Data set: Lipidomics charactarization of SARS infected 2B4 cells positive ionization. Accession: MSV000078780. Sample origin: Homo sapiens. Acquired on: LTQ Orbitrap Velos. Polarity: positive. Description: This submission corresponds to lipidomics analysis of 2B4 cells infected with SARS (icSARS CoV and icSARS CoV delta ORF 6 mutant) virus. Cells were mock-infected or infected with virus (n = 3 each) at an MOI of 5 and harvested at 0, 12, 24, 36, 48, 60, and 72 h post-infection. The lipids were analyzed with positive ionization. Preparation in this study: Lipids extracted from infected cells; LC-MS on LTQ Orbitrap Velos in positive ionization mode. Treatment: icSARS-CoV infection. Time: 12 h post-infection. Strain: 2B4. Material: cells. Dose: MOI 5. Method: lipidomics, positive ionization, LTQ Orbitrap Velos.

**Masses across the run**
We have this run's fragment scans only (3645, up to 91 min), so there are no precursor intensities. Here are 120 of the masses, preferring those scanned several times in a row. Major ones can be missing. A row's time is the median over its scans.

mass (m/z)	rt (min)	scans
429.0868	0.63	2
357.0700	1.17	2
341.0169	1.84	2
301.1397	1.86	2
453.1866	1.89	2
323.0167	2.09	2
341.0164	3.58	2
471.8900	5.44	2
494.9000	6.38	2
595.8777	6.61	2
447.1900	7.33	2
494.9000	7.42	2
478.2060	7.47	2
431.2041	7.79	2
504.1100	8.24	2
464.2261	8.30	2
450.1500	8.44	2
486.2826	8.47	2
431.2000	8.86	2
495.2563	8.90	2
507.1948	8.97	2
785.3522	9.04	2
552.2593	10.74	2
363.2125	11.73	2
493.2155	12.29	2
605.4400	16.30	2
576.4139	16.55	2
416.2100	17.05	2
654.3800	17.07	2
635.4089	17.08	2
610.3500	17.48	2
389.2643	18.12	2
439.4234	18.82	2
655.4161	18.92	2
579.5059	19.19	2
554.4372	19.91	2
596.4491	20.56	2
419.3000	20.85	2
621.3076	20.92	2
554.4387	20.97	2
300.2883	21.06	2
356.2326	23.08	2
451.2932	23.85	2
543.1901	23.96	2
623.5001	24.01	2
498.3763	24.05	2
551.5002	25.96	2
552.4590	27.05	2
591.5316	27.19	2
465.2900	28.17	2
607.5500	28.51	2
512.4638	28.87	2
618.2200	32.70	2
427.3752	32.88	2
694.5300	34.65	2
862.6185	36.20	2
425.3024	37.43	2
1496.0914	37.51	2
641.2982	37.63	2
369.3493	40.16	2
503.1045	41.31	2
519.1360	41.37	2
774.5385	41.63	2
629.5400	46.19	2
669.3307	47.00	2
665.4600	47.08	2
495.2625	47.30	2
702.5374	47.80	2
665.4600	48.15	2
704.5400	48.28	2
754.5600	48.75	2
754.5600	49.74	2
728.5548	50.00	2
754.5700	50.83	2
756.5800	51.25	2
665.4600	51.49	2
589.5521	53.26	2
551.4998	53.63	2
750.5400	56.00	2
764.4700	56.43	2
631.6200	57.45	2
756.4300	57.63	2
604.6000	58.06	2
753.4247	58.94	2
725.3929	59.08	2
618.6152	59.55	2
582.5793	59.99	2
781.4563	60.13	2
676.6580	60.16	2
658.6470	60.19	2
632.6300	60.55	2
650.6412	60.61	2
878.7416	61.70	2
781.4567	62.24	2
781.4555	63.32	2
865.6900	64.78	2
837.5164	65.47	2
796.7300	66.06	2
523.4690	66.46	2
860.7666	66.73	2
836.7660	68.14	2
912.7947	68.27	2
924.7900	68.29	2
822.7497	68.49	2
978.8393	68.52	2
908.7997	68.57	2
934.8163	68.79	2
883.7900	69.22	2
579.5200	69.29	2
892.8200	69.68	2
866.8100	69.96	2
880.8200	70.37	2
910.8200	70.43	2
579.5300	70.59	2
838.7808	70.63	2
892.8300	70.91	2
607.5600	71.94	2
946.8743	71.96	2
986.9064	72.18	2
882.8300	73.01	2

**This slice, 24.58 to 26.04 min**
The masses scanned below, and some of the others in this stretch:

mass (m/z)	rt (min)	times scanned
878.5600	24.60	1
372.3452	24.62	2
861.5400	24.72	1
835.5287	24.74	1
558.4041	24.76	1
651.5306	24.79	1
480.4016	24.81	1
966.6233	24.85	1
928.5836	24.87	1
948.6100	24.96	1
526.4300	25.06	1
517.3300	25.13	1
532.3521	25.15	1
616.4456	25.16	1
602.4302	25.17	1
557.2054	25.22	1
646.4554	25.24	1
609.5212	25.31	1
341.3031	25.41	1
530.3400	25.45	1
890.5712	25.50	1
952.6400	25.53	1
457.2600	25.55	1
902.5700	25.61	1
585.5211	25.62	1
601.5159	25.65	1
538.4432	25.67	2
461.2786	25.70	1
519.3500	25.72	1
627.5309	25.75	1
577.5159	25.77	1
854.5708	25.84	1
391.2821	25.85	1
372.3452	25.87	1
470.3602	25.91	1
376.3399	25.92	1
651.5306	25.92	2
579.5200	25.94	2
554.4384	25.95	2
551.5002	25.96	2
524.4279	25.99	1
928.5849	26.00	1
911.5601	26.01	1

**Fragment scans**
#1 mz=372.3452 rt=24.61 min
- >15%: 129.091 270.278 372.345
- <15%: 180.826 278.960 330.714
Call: Ion formula C22H46NO3+; adduct and structure open. Estimated probability 0.94.
Peak formulas, by exact mass:
129.091: C7H13O2+
270.278: C17H36NO+
372.345: C22H46NO3+ precursor

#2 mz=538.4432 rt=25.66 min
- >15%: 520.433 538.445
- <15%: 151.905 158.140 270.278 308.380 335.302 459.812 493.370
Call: Best ion formula, uncertain: C32H60NO5+. Estimated probability 0.71.
Peak formulas, by exact mass:
270.278: C17H36NO+
520.433: C32H58NO4+ (H2O lost)
538.445: C32H60NO5+ precursor

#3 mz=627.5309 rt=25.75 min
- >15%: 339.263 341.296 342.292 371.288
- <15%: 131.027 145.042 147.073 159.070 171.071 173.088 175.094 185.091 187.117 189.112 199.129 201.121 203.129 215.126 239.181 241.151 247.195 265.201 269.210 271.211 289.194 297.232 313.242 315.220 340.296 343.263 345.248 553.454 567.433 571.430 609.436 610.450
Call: Ion formula C41H71O4+; adduct and structure open. This scan alone may not settle the call. Some main peaks are unassigned, so the spectrum may be mixed.

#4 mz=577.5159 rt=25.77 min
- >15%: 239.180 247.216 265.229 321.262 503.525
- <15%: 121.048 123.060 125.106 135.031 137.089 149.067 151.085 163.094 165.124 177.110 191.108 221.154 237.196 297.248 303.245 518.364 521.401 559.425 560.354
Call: Ion formula C37H69O4+; adduct and structure open. This scan alone may not settle the call.

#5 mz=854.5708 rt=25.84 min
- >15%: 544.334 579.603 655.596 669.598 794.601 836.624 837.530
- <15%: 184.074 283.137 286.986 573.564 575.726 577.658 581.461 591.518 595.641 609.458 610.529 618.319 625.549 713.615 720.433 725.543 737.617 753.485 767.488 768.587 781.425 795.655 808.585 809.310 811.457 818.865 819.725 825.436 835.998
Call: Best ion formula, uncertain: C43H85NO13P+. This scan alone may not settle the call.

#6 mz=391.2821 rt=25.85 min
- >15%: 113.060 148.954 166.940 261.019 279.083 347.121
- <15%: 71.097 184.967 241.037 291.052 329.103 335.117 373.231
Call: Best ion formula, uncertain: C24H39O4+. This scan alone may not settle the call. Some main peaks are unassigned, so the spectrum may be mixed.

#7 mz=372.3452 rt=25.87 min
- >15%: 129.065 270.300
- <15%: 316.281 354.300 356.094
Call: Best ion formula, uncertain: C22H46NO3+.

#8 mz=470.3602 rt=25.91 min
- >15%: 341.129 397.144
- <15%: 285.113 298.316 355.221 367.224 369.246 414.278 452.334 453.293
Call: Ion formula C30H48NO3+; adduct and structure open. This scan alone may not settle the call. Some main peaks are unassigned, so the spectrum may be mixed.

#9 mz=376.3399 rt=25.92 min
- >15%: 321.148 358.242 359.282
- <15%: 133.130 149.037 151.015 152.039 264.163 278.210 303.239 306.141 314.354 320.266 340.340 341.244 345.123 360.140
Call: Best ion formula, uncertain: C21H46NO4+. This scan alone may not settle the call. Some main peaks are unassigned, so the spectrum may be mixed.

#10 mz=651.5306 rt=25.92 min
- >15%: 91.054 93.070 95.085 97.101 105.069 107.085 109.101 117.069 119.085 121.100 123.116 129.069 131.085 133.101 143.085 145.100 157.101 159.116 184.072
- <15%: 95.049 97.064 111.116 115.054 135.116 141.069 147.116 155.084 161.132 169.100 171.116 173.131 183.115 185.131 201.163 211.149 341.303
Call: Likely formula C43H72O5 ([M+H-H2O]+, ion C43H71O4+). Estimated probability 0.95.
Peak formulas, by exact mass:
91.054: C7H7+
93.070: C7H9+
95.049: C6H7O+
95.085: C7H11+
97.064: C6H9O+
97.101: C7H13+
105.069: C8H9+
107.085: C8H11+
109.101: C8H13+
111.116: C8H15+
115.054: C9H7+
117.069: C9H9+
119.085: C9H11+
121.100: C9H13+
123.116: C9H15+
129.069: C10H9+
131.085: C10H11+
133.101: C10H13+
135.116: C10H15+
141.069: C11H9+
143.085: C11H11+
145.100: C11H13+
147.116: C11H15+
155.084: C12H11+
157.101: C12H13+
159.116: C12H15+
161.132: C12H17+
169.100: C13H13+
171.116: C13H15+
173.131: C13H17+
183.115: C14H15+
185.131: C14H17+
201.163: C15H21+
341.303: C21H41O3+

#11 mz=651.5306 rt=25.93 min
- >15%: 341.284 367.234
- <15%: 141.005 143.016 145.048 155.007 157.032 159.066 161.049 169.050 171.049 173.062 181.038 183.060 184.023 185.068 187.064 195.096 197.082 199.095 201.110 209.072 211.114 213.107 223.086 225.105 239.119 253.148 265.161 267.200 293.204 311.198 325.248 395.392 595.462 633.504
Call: Ion formula C43H71O4+; adduct and structure open. This scan alone may not settle the call.

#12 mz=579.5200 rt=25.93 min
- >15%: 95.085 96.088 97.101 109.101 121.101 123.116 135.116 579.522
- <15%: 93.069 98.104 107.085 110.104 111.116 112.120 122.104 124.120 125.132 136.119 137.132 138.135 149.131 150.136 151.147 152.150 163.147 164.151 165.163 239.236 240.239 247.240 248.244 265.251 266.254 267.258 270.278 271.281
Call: Fragments with one fitting formula: 165.163 C12H21+, 163.147 C12H19+, 151.147 C11H19+, 149.131 C11H17+, 137.132 C10H17+, 135.116 C10H15+, 125.132 C9H17+, 123.116 C9H15+, 121.101 C9H13+, 111.116 C8H15+, 109.101 C8H13+, 107.085 C8H11+, 97.101 C7H13+, 95.085 C7H11+, 93.069 C7H9+.

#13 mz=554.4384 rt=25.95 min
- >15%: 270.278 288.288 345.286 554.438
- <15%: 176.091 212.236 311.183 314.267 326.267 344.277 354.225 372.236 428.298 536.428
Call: Best ion formula, uncertain: C32H60NO6+. Estimated probability 0.82.
Peak formulas, by exact mass:
212.236: C14H30N+
270.278: C17H36NO+
288.288: C17H38NO2+
344.277: C19H38NO4+
372.236: C19H34NO6+
428.298: C23H42NO6+
536.428: C32H58NO5+ (H2O lost)
554.438: C32H60NO6+ precursor

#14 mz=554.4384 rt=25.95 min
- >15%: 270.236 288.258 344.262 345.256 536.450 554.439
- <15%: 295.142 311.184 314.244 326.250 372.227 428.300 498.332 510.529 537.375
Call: Best ion formula, uncertain: C32H60NO6+. This scan alone may not settle the call. Some main peaks are unassigned, so the spectrum may be mixed.

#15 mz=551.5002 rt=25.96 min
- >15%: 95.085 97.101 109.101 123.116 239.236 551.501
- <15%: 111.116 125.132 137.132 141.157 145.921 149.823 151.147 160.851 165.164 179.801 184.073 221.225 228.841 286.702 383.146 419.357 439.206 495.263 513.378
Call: Ion formula C35H67O4+; adduct and structure open. Estimated probability 1.00. Class: Glycerolipids.
Peak formulas, by exact mass:
95.085: C7H11+
97.101: C7H13+
109.101: C8H13+
111.116: C8H15+
123.116: C9H15+
125.132: C9H17+
137.132: C10H17+
151.147: C11H19+
165.164: C12H21+
221.225: C16H29+
239.236: C16H31O+
551.501: C35H67O4+ precursor

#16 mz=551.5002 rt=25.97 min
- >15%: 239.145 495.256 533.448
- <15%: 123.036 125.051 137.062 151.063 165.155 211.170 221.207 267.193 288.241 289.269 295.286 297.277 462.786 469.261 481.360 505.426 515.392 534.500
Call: Ion formula C35H67O4+; adduct and structure open. This scan alone may not settle the call.

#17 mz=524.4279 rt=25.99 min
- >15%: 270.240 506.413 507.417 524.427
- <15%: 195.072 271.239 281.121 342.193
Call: Best ion formula, uncertain: C31H58NO5+. This scan alone may not settle the call.

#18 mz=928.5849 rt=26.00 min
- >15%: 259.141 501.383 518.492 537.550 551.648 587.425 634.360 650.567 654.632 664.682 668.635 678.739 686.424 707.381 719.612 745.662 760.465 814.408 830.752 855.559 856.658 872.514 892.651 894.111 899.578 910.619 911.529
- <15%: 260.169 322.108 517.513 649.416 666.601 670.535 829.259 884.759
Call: Best ion formula, uncertain: C49H87NO13P+.

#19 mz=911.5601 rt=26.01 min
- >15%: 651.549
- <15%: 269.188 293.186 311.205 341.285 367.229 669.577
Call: A weak lead: PI 40:6, C49H83O13P, [M+H]+. This scan alone may not settle the call. Estimated probability 0.66.
Peak formulas, by exact mass:
651.549: C47H71O+
669.577: C44H77O4+

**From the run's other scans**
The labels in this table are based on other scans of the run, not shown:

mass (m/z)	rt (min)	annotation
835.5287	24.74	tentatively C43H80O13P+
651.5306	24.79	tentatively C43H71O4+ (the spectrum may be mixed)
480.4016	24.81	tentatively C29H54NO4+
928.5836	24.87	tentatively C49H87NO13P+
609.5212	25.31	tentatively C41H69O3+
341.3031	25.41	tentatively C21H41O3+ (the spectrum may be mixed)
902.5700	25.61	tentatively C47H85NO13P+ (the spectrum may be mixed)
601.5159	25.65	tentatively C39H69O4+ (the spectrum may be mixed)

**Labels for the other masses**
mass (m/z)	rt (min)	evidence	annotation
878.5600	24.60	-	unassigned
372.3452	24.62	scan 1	C22H46NO3+
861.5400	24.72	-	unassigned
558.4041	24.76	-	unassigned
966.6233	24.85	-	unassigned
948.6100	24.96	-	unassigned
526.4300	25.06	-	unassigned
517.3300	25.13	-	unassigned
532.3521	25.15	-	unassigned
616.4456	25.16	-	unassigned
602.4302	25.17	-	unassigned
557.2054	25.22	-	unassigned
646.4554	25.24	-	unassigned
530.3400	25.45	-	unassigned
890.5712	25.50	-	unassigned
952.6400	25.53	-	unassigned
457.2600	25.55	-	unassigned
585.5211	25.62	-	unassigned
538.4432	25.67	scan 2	tentatively C32H60NO5+
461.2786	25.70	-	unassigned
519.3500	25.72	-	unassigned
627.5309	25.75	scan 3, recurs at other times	probably C41H71O4+ (the spectrum may be mixed) (perhaps background, or a peak's tail)
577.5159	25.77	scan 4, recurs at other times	probably C37H69O4+ (perhaps background, or a peak's tail)
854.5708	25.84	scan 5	tentatively C43H85NO13P+
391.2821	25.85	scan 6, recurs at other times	tentatively C24H39O4+ (the spectrum may be mixed) (perhaps background, or a peak's tail)
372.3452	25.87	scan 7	tentatively C22H46NO3+
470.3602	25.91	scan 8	probably C30H48NO3+ (the spectrum may be mixed)
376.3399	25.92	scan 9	tentatively C21H46NO4+ (the spectrum may be mixed)
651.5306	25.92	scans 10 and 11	probably C43H72O5 [M+H-H2O]+
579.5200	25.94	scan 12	unassigned
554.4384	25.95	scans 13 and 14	tentatively C32H60NO6+
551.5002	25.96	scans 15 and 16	C35H67O4+
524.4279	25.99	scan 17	tentatively C31H58NO5+
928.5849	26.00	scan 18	tentatively C49H87NO13P+
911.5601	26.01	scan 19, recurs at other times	tentatively PI 40:6, C49H83O13P [M+H]+ (perhaps background, or a peak's tail)